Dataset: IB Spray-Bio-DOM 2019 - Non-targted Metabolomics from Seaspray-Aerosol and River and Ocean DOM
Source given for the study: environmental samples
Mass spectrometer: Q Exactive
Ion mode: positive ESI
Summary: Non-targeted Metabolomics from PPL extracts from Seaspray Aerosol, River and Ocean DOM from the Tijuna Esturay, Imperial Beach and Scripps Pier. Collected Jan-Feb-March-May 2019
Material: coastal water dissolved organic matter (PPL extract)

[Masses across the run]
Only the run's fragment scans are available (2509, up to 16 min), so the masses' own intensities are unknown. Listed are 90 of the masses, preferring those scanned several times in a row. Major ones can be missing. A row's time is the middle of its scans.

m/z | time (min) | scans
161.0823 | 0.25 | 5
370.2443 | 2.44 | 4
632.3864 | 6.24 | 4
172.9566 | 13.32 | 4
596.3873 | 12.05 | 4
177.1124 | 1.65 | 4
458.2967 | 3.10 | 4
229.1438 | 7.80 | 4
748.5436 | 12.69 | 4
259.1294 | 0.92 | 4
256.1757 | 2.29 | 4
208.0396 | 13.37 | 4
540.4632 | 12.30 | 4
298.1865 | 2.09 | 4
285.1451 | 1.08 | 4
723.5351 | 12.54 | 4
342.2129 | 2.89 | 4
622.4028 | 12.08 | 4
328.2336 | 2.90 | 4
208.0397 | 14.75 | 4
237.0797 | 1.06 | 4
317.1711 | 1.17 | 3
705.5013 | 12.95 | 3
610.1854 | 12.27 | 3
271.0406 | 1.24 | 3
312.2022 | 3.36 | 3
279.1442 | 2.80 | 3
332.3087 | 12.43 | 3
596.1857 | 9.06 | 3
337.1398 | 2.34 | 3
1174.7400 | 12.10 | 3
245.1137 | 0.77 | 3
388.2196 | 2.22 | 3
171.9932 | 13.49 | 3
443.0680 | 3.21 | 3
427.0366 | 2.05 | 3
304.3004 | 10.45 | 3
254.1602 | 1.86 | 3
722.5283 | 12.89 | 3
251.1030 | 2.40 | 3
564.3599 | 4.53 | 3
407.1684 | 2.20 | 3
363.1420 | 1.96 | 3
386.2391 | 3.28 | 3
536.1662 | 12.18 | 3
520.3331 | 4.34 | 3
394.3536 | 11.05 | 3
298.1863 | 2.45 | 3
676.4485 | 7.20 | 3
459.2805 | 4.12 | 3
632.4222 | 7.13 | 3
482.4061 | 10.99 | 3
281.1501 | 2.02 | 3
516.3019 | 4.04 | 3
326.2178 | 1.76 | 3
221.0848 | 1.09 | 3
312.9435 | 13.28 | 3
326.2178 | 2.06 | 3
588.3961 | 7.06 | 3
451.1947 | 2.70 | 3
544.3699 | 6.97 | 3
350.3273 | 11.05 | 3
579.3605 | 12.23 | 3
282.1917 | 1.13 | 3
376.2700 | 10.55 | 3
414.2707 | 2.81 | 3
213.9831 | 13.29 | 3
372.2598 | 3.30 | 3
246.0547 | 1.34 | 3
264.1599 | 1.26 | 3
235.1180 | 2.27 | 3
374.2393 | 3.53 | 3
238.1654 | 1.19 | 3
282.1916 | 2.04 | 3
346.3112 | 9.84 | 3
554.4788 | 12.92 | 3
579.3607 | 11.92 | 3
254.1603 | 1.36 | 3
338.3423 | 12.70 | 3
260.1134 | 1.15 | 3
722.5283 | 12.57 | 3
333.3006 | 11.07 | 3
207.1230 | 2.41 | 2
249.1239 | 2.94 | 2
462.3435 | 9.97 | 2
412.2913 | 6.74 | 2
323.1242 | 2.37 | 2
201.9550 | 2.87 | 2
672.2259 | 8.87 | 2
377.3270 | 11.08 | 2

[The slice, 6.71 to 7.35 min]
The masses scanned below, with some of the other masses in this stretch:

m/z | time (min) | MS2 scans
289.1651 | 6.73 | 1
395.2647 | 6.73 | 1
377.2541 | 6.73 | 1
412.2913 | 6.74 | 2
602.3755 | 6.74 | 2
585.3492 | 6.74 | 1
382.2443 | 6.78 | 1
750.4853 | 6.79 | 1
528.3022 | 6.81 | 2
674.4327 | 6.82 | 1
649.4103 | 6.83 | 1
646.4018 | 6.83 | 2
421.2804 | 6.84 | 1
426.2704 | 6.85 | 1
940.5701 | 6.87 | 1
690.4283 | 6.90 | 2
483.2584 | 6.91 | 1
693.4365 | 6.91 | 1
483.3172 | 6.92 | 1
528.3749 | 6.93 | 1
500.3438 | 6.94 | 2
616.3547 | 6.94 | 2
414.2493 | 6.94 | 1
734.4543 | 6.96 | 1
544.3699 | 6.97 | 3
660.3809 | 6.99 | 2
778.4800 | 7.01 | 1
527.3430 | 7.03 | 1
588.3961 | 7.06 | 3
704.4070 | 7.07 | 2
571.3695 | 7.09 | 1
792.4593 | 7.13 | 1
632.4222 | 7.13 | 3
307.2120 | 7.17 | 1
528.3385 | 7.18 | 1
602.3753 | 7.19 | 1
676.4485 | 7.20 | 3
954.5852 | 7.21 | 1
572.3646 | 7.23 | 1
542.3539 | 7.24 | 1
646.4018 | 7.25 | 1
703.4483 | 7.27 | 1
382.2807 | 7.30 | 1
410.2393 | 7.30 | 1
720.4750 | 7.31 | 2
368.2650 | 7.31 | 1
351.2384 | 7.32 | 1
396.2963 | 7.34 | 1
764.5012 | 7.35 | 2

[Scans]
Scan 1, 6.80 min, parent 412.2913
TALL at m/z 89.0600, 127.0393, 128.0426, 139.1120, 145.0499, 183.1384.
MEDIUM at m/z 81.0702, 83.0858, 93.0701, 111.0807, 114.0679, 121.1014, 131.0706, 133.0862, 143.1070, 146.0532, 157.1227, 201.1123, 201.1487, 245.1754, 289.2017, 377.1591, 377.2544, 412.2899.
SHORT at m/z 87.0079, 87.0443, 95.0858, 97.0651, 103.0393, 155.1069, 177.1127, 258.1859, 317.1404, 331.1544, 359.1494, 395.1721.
Ion C19H42NO8+, likely [M+NH4]+ of C19H38O8; structure open. This scan alone may not settle the call. Confidence 0.92.
Peaks: 412.2899 C19H42NO8+ precursor | 377.2544 C19H37O7+ | 201.1487 C11H21O3+ | 201.1123 C10H17O4+ | 183.1384 C11H19O2+ | 177.1127 C8H17O4+ | 157.1227 C9H17O2+ | 155.1069 C9H15O2+ | 145.0499 C6H9O4+ | 143.1070 C8H15O2+ | 139.1120 C9H15O+ | 131.0706 C6H11O3+ | 127.0393 C6H7O3+ | 121.1014 C9H13+ | 111.0807 C7H11O+ | 103.0393 C4H7O3+ | 97.0651 C6H9O+ | 95.0858 C7H11+ | 93.0701 C7H9+ | 89.0600 C4H9O2+ | 87.0443 C4H7O2+ | 87.0079 C3H3O3+ | 83.0858 C6H11+ | 81.0702 C6H9+

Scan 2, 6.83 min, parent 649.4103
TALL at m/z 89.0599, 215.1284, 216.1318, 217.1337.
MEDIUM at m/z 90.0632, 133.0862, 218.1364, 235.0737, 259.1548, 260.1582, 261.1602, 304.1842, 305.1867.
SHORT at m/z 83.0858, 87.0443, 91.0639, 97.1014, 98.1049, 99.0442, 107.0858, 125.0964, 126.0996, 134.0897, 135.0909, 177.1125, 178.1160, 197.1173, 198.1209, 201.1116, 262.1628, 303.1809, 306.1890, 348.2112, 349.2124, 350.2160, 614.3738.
Tentative composition C28H61N2O14+. Another ion of the same compound would help confirm this. Confidence 0.50.
Peaks: 349.2124 C19H29N2O4+ | 305.1867 C17H25N2O3+ | 303.1809 C15H27O6+ | 261.1602 C15H21N2O2+ | 259.1548 C13H23O5+ | 217.1337 C13H17N2O+ | 215.1284 C11H19O4+ | 177.1125 C8H17O4+ | 125.0964 C8H13O+ | 99.0442 C5H7O2+ | 97.1014 C7H13+ | 89.0599 C4H9O2+ | 87.0443 C4H7O2+

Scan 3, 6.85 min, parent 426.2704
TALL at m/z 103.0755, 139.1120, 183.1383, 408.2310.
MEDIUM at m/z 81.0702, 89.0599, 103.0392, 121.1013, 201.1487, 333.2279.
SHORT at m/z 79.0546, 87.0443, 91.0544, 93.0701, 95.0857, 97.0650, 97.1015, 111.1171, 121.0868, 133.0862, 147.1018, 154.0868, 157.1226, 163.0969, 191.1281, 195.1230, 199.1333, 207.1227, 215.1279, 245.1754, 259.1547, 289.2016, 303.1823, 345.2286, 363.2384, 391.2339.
Ion C19H40NO9+, likely [M+NH4]+ of C19H36O9; structure open. Confidence 0.94.
Peaks: 391.2339 C19H35O8+ | 363.2384 C18H35O7+ | 345.2286 C18H33O6+ | 333.2279 C17H33O6+ | 289.2016 C15H29O5+ | 245.1754 C13H25O4+ | 215.1279 C11H19O4+ | 201.1487 C11H21O3+ | 191.1281 C9H19O4+ | 183.1383 C11H19O2+ | 157.1226 C9H17O2+ | 147.1018 C7H15O3+ | 139.1120 C9H15O+ | 121.1013 C9H13+ | 121.0868 C5H13O3+ | 103.0755 C5H11O2+ | 103.0392 C4H7O3+ | 97.0650 C6H9O+ | 95.0857 C7H11+ | 93.0701 C7H9+ | 89.0599 C4H9O2+ | 87.0443 C4H7O2+ | 81.0702 C6H9+ | 79.0546 C6H7+

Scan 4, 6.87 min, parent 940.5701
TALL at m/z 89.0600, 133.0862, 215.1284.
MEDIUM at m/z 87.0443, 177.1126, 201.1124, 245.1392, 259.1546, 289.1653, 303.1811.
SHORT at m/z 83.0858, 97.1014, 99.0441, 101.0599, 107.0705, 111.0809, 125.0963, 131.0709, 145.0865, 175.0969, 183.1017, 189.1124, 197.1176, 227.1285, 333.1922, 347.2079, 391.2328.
Low-mass fragments fit 145.0865 C7H13O3+, 125.0963 C8H13O+, 101.0599 C5H9O2+, 99.0441 C5H7O2+, 89.0600 C4H9O2+, 87.0443 C4H7O2+. Commonly read as 89.0600 (polyethylene glycol unit), though other structures fit.

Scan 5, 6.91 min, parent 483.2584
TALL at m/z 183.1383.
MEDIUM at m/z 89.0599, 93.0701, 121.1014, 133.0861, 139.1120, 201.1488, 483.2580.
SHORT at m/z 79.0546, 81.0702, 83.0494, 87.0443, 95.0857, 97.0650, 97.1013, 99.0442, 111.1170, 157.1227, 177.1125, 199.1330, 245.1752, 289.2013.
Tentative composition C23H40NaO9+. Another ion of the same compound would help confirm this. Confidence 0.56.
Peaks: 483.2580 C23H40NaO9+ precursor | 245.1752 C13H25O4+ | 201.1488 C11H21O3+ | 183.1383 C11H19O2+ | 177.1125 C8H17O4+ | 157.1227 C9H17O2+ | 139.1120 C9H15O+ | 121.1014 C9H13+ | 99.0442 C5H7O2+ | 97.0650 C6H9O+ | 95.0857 C7H11+ | 93.0701 C7H9+ | 89.0599 C4H9O2+ | 81.0702 C6H9+

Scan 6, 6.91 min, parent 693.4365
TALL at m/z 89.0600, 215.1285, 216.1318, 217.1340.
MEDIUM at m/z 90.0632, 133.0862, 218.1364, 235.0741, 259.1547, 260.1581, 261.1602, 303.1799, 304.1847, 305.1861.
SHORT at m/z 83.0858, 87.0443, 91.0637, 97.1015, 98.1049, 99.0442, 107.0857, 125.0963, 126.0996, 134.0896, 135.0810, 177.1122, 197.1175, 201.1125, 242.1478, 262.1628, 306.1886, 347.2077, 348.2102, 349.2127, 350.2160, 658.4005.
Low-mass fragments fit 125.0963 C8H13O+, 99.0442 C5H7O2+, 97.1015 C7H13+, 89.0600 C4H9O2+, 87.0443 C4H7O2+. Commonly read as 89.0600 (polyethylene glycol unit), though other structures fit.

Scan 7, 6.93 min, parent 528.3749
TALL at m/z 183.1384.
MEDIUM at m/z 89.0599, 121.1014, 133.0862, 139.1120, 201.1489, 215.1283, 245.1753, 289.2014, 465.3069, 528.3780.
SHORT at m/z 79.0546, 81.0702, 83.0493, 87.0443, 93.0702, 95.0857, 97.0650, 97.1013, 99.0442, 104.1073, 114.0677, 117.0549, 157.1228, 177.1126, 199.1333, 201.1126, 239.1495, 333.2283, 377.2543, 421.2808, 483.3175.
Ion C25H54NO10+, likely [M+NH4]+ of C25H50O10; structure open. Confidence 0.87.
Peaks: 528.3780 C25H54NO10+ precursor | 483.3175 C23H47O10+ | 465.3069 C23H45O9+ | 289.2014 C15H29O5+ | 245.1753 C13H25O4+ | 215.1283 C11H19O4+ | 201.1489 C11H21O3+ | 201.1126 C10H17O4+ | 199.1333 C11H19O3+ | 183.1384 C11H19O2+ | 177.1126 C8H17O4+ | 157.1228 C9H17O2+ | 139.1120 C9H15O+ | 121.1014 C9H13+ | 99.0442 C5H7O2+ | 95.0857 C7H11+ | 93.0702 C7H9+ | 89.0599 C4H9O2+ | 87.0443 C4H7O2+ | 81.0702 C6H9+

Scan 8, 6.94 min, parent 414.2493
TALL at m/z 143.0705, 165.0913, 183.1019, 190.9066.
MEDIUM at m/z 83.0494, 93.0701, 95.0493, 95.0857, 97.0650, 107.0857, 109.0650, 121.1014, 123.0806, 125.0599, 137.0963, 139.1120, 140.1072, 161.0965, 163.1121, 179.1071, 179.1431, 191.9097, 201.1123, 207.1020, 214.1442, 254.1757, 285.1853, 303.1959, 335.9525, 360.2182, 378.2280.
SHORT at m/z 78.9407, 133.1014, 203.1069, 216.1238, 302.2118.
Ion C21H36NO7+, likely [M+H]+ of C21H35NO7; structure open. Confidence 0.89.
Peaks: 378.2280 C21H32NO5+ | 360.2182 C21H30NO4+ | 303.1959 C19H27O3+ | 302.2118 C19H28NO2+ | 285.1853 C19H25O2+ | 254.1757 C14H24NO3+ | 216.1238 C10H18NO4+ | 214.1442 C11H20NO3+ | 207.1020 C12H15O3+ | 203.1069 C13H15O2+ | 201.1123 C10H17O4+ | 183.1019 C10H15O3+ | 179.1431 C12H19O+ | 179.1071 C11H15O2+ | 165.0913 C10H13O2+ | 163.1121 C11H15O+ | 161.0965 C11H13O+ | 143.0705 C7H11O3+ | 140.1072 C8H14NO+ | 139.1120 C9H15O+ | 137.0963 C9H13O+ | 125.0599 C7H9O2+ | 123.0806 C8H11O+ | 121.1014 C9H13+ | 109.0650 C7H9O+ | 107.0857 C8H11+ | 97.0650 C6H9O+ | 95.0857 C7H11+ | 95.0493 C6H7O+ | 93.0701 C7H9+ | 83.0494 C5H7O+

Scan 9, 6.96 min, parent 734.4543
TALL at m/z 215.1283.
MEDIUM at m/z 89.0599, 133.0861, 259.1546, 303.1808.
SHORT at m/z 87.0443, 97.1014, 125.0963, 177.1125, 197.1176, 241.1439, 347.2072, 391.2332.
Ion C33H68NO16+, likely [M+NH4]+ of C33H64O16; structure open. Confidence 0.87.
Peaks: 347.2072 C17H31O7+ | 303.1808 C15H27O6+ | 259.1546 C13H23O5+ | 215.1283 C11H19O4+ | 125.0963 C8H13O+ | 97.1014 C7H13+ | 89.0599 C4H9O2+

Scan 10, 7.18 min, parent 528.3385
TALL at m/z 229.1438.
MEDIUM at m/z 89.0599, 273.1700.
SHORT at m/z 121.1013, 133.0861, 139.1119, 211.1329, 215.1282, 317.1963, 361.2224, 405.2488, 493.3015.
Ion C24H50NO11+, likely [M+NH4]+ of C24H46O11; structure open. Confidence 0.95.
Peaks: 493.3015 C24H45O10+ | 273.1700 C14H25O5+ | 229.1438 C12H21O4+ | 139.1119 C9H15O+ | 89.0599 C4H9O2+

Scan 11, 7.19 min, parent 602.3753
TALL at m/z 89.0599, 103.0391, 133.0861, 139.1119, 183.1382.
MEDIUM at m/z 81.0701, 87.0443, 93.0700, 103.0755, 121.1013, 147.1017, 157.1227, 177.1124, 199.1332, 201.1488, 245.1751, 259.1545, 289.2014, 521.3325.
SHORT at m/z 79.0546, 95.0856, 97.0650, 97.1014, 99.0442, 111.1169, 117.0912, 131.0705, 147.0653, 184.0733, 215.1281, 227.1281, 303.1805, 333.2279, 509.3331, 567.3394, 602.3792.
Ion C27H56NO13+, likely [M+NH4]+ of C27H52O13; structure open. Confidence 1.00.
Peaks: 602.3792 C27H56NO13+ precursor | 567.3394 C27H51O12+ | 521.3325 C26H49O10+ | 509.3331 C25H49O10+ | 333.2279 C17H33O6+ | 303.1805 C15H27O6+ | 289.2014 C15H29O5+ | 259.1545 C13H23O5+ | 245.1751 C13H25O4+ | 227.1281 C12H19O4+ | 215.1281 C11H19O4+ | 201.1488 C11H21O3+ | 199.1332 C11H19O3+ | 183.1382 C11H19O2+ | 177.1124 C8H17O4+ | 157.1227 C9H17O2+ | 147.1017 C7H15O3+ | 147.0653 C6H11O4+ | 139.1119 C9H15O+ | 131.0705 C6H11O3+ | 121.1013 C9H13+ | 117.0912 C6H13O2+ | 111.1169 C8H15+ | 103.0755 C5H11O2+ | 103.0391 C4H7O3+ | 99.0442 C5H7O2+ | 97.1014 C7H13+ | 97.0650 C6H9O+ | 95.0856 C7H11+ | 93.0700 C7H9+ | 89.0599 C4H9O2+ | 87.0443 C4H7O2+ | 81.0701 C6H9+ | 79.0546 C6H7+

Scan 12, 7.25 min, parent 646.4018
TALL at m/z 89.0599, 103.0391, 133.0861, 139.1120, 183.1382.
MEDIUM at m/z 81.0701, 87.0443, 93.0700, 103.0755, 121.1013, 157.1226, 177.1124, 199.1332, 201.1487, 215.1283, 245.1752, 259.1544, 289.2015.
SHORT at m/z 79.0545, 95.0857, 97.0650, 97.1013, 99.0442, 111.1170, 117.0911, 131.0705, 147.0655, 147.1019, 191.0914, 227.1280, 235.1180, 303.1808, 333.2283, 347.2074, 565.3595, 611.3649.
Ion C29H60NO14+, likely [M+NH4]+ of C29H56O14; structure open. Confidence 0.98.
Peaks: 611.3649 C29H55O13+ | 565.3595 C28H53O11+ | 347.2074 C17H31O7+ | 333.2283 C17H33O6+ | 303.1808 C15H27O6+ | 289.2015 C15H29O5+ | 259.1544 C13H23O5+ | 245.1752 C13H25O4+ | 227.1280 C12H19O4+ | 215.1283 C11H19O4+ | 201.1487 C11H21O3+ | 199.1332 C11H19O3+ | 191.0914 C8H15O5+ | 183.1382 C11H19O2+ | 177.1124 C8H17O4+ | 157.1226 C9H17O2+ | 147.1019 C7H15O3+ | 147.0655 C6H11O4+ | 139.1120 C9H15O+ | 131.0705 C6H11O3+ | 121.1013 C9H13+ | 117.0911 C6H13O2+ | 111.1170 C8H15+ | 103.0755 C5H11O2+ | 103.0391 C4H7O3+ | 99.0442 C5H7O2+ | 97.1013 C7H13+ | 97.0650 C6H9O+ | 95.0857 C7H11+ | 93.0700 C7H9+ | 89.0599 C4H9O2+ | 87.0443 C4H7O2+ | 81.0701 C6H9+ | 79.0545 C6H7+

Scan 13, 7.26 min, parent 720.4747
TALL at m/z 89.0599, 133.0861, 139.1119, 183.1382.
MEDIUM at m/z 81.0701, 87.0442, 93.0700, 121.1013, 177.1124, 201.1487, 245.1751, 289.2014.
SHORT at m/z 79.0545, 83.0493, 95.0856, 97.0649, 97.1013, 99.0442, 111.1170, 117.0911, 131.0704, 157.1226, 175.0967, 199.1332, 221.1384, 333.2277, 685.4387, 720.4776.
Ion C33H70NO15+, likely [M+NH4]+ of C33H66O15; structure open. Confidence 0.94.
Peaks: 720.4776 C33H70NO15+ precursor | 289.2014 C15H29O5+ | 245.1751 C13H25O4+ | 201.1487 C11H21O3+ | 199.1332 C11H19O3+ | 183.1382 C11H19O2+ | 177.1124 C8H17O4+ | 157.1226 C9H17O2+ | 139.1119 C9H15O+ | 121.1013 C9H13+ | 117.0911 C6H13O2+ | 99.0442 C5H7O2+ | 97.0649 C6H9O+ | 95.0856 C7H11+ | 93.0700 C7H9+ | 89.0599 C4H9O2+ | 87.0442 C4H7O2+ | 81.0701 C6H9+ | 79.0545 C6H7+

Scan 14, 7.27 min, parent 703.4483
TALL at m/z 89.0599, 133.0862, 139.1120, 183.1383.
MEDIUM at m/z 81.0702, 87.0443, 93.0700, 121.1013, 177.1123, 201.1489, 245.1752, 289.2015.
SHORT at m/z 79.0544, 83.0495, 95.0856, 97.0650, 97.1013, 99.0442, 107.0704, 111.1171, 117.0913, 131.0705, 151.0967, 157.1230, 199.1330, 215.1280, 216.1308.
Appears at about the same time as scan 13, and the two masses fit one molecule, C33H66O15, as [M+NH4]+ there and [M+H]+ here. So this ion is probably C33H67O15+.
Peaks: 289.2015 C15H29O5+ | 245.1752 C13H25O4+ | 215.1280 C11H19O4+ | 201.1489 C11H21O3+ | 199.1330 C11H19O3+ | 183.1383 C11H19O2+ | 177.1123 C8H17O4+ | 157.1230 C9H17O2+ | 139.1120 C9H15O+ | 121.1013 C9H13+ | 117.0913 C6H13O2+ | 111.1171 C8H15+ | 99.0442 C5H7O2+ | 97.1013 C7H13+ | 97.0650 C6H9O+ | 95.0856 C7H11+ | 93.0700 C7H9+ | 89.0599 C4H9O2+ | 87.0443 C4H7O2+ | 81.0702 C6H9+ | 79.0544 C6H7+

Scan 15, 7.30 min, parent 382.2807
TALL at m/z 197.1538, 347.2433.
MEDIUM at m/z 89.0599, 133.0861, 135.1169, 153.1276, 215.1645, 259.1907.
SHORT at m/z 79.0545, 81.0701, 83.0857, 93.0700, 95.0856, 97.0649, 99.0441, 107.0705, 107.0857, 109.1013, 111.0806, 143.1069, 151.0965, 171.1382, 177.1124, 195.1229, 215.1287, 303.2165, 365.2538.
Tentatively O=C(CCCCCCCCCO)OCCOCCOCCOCCO or a related isomer (C18H36O7, [M+NH4]+). Confidence 0.51.
Possible structures for C18H36O7 [M+NH4]+ (probability): O=C(CCCCCCCCCO)OCCOCCOCCOCCO, p=0.37 | something else, p=0.63
Peaks: 365.2538 C18H37O7+ | 347.2433 C18H35O6+ | 303.2165 C16H31O5+ | 197.1538 C12H21O2+ | 195.1229 C8H19O5+ | 171.1382 C10H19O2+ | 153.1276 C10H17O+ | 135.1169 C10H15+ | 107.0857 C8H11+ | 97.0649 C6H9O+ | 95.0856 C7H11+ | 93.0700 C7H9+ | 89.0599 C4H9O2+ | 81.0701 C6H9+

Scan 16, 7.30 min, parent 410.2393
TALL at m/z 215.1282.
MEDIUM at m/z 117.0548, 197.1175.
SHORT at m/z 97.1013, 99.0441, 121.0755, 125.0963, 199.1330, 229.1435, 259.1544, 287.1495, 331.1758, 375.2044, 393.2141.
Ion C18H36NO9+, likely [M+NH4]+ of C18H32O9; structure open. Confidence 0.95.
Peaks: 259.1544 C13H23O5+ | 229.1435 C12H21O4+ | 215.1282 C11H19O4+ | 199.1330 C11H19O3+ | 197.1175 C11H17O3+ | 125.0963 C8H13O+ | 117.0548 C5H9O3+

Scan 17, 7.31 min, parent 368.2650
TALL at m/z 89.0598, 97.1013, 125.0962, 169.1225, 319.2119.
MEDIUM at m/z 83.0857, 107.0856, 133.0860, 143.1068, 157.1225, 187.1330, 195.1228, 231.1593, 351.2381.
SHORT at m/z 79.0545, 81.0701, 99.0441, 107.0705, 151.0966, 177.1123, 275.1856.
Ion C17H38NO7+, likely [M+NH4]+ of C17H34O7; structure open. Confidence 1.00.
Peaks: 351.2381 C17H35O7+ | 319.2119 C16H31O6+ | 275.1856 C14H27O5+ | 195.1228 C8H19O5+ | 187.1330 C10H19O3+ | 177.1123 C8H17O4+ | 169.1225 C10H17O2+ | 157.1225 C9H17O2+ | 143.1068 C8H15O2+ | 125.0962 C8H13O+ | 107.0856 C8H11+ | 99.0441 C5H7O2+ | 97.1013 C7H13+ | 89.0598 C4H9O2+ | 83.0857 C6H11+ | 81.0701 C6H9+ | 79.0545 C6H7+

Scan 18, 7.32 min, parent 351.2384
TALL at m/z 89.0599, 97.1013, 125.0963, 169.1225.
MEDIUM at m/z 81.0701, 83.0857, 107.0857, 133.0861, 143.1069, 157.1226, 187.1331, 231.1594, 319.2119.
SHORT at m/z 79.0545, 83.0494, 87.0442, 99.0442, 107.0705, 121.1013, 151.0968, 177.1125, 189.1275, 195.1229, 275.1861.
Elutes with scan 17, and together they fit one molecule, C17H34O7, as [M+NH4]+ there and [M+H]+ here. So this ion is probably C17H35O7+.
Peaks: 319.2119 C16H31O6+ | 231.1594 C12H23O4+ | 195.1229 C8H19O5+ | 187.1331 C10H19O3+ | 177.1125 C8H17O4+ | 169.1225 C10H17O2+ | 157.1226 C9H17O2+ | 143.1069 C8H15O2+ | 125.0963 C8H13O+ | 107.0857 C8H11+ | 99.0442 C5H7O2+ | 97.1013 C7H13+ | 89.0599 C4H9O2+ | 83.0857 C6H11+ | 81.0701 C6H9+ | 79.0545 C6H7+

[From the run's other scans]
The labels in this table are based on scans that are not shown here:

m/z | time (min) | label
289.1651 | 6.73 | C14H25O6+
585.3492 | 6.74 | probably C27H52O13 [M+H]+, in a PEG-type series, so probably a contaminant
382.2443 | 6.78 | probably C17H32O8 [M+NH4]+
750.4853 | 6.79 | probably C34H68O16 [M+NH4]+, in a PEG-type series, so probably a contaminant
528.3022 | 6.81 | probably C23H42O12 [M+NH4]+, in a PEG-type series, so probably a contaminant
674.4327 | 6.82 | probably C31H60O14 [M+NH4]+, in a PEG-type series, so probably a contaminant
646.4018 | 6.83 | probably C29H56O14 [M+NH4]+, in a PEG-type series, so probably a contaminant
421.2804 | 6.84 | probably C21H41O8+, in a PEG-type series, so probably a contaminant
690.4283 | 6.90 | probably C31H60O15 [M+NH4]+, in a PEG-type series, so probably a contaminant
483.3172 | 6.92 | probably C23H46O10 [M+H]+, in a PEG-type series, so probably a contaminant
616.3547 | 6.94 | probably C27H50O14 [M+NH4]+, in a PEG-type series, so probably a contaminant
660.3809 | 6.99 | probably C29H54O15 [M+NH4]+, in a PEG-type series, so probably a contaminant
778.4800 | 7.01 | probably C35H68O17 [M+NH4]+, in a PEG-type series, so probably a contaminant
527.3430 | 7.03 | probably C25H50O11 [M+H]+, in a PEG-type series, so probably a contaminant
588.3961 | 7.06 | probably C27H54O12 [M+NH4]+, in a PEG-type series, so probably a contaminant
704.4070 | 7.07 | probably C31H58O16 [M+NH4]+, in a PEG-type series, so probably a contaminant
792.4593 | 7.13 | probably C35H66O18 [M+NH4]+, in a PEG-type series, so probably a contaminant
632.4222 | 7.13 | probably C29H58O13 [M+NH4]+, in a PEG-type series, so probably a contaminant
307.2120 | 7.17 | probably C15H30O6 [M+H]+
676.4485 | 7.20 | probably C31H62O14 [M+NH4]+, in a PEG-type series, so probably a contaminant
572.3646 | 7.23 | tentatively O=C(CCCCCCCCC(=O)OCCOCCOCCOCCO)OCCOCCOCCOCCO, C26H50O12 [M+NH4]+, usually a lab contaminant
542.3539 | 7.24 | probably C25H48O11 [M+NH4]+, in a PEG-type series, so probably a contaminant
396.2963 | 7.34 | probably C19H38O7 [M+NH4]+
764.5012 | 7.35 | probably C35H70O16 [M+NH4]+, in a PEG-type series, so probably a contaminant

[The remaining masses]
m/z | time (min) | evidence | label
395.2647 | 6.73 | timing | probably [M+H]+ of the molecule that gives 412.2913 (C19H38O8), in a PEG-type series, so probably a contaminant
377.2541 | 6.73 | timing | probably [M+H-H2O]+ of the molecule that gives 412.2913 (C19H38O8), in a PEG-type series, so probably a contaminant
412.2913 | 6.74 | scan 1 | probably C19H38O8 [M+NH4]+, in a PEG-type series, so probably a contaminant
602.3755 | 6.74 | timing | probably [M+NH4]+ of the molecule that gives 585.3492 (C27H52O13), in a PEG-type series, so probably a contaminant
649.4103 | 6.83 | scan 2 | tentatively C28H61N2O14+
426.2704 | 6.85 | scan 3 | probably C19H36O9 [M+NH4]+
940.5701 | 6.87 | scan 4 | unlabelled
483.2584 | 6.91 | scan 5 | tentatively C23H40NaO9+
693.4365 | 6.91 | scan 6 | unlabelled
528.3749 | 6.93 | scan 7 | probably C25H50O10 [M+NH4]+
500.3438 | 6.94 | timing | probably [M+NH4]+ of the molecule that gives 483.3172 (C23H46O10), in a PEG-type series, so probably a contaminant
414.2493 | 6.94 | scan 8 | probably C21H35NO7 [M+H]+
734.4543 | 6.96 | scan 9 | probably C33H64O16 [M+NH4]+, in a PEG-type series, so probably a contaminant
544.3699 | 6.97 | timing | probably [M+NH4]+ of the molecule that gives 527.3430 (C25H50O11), in a PEG-type series, so probably a contaminant
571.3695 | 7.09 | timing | probably [M+H]+ of the molecule that gives 588.3961 (C27H54O12), in a PEG-type series, so probably a contaminant
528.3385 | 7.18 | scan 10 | probably C24H46O11 [M+NH4]+, in a PEG-type series, so probably a contaminant
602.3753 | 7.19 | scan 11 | probably C27H52O13 [M+NH4]+, in a PEG-type series, so probably a contaminant
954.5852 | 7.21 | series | likely an ethoxylated polymer, in a series 44.026 Da apart in neutral mass
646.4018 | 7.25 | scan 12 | probably C29H56O14 [M+NH4]+, in a PEG-type series, so probably a contaminant
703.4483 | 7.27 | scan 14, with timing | probably [M+H]+ of the molecule that gives 720.4750 (C33H66O15), in a PEG-type series, so probably a contaminant
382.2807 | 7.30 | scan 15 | tentatively O=C(CCCCCCCCCO)OCCOCCOCCOCCO or an isomer, C18H36O7 [M+NH4]+, usually a lab contaminant
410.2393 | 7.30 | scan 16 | probably C18H32O9 [M+NH4]+, in a PEG-type series, so probably a contaminant
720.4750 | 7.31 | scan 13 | probably C33H66O15 [M+NH4]+, in a PEG-type series, so probably a contaminant
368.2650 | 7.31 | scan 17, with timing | probably [M+NH4]+ of the molecule that gives 351.2384 (C17H34O7)
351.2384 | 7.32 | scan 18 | probably C17H34O7 [M+H]+

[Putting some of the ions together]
- At 6.74 min, 3 masses probably come from one molecule, C19H38O8, in a PEG-type series, so probably a contaminant: 412.2913 [M+NH4]+, 395.2647 [M+H]+ and 377.2541 [M+H-H2O]+.
- At 6.74 min, 2 masses probably come from one molecule, C27H52O13, in a PEG-type series, so probably a contaminant: 585.3492 [M+H]+ and 602.3755 [M+NH4]+.
- At 6.92 min, 2 masses probably come from one molecule, C23H46O10, in a PEG-type series, so probably a contaminant: 483.3172 [M+H]+ and 500.3438 [M+NH4]+.
- At 7.03 min, 2 masses probably come from one molecule, C25H50O11, in a PEG-type series, so probably a contaminant: 527.3430 [M+H]+ and 544.3699 [M+NH4]+.
- At 7.06 min, 2 masses probably come from one molecule, C27H54O12, in a PEG-type series, so probably a contaminant: 588.3961 [M+NH4]+ and 571.3695 [M+H]+.
- At 7.31 min, 2 masses probably come from one molecule, C33H66O15, in a PEG-type series, so probably a contaminant: 720.4750 [M+NH4]+ and 703.4483 [M+H]+.
- At 7.32 min, 2 masses probably come from one molecule, C17H34O7: 351.2384 [M+H]+ and 368.2650 [M+NH4]+.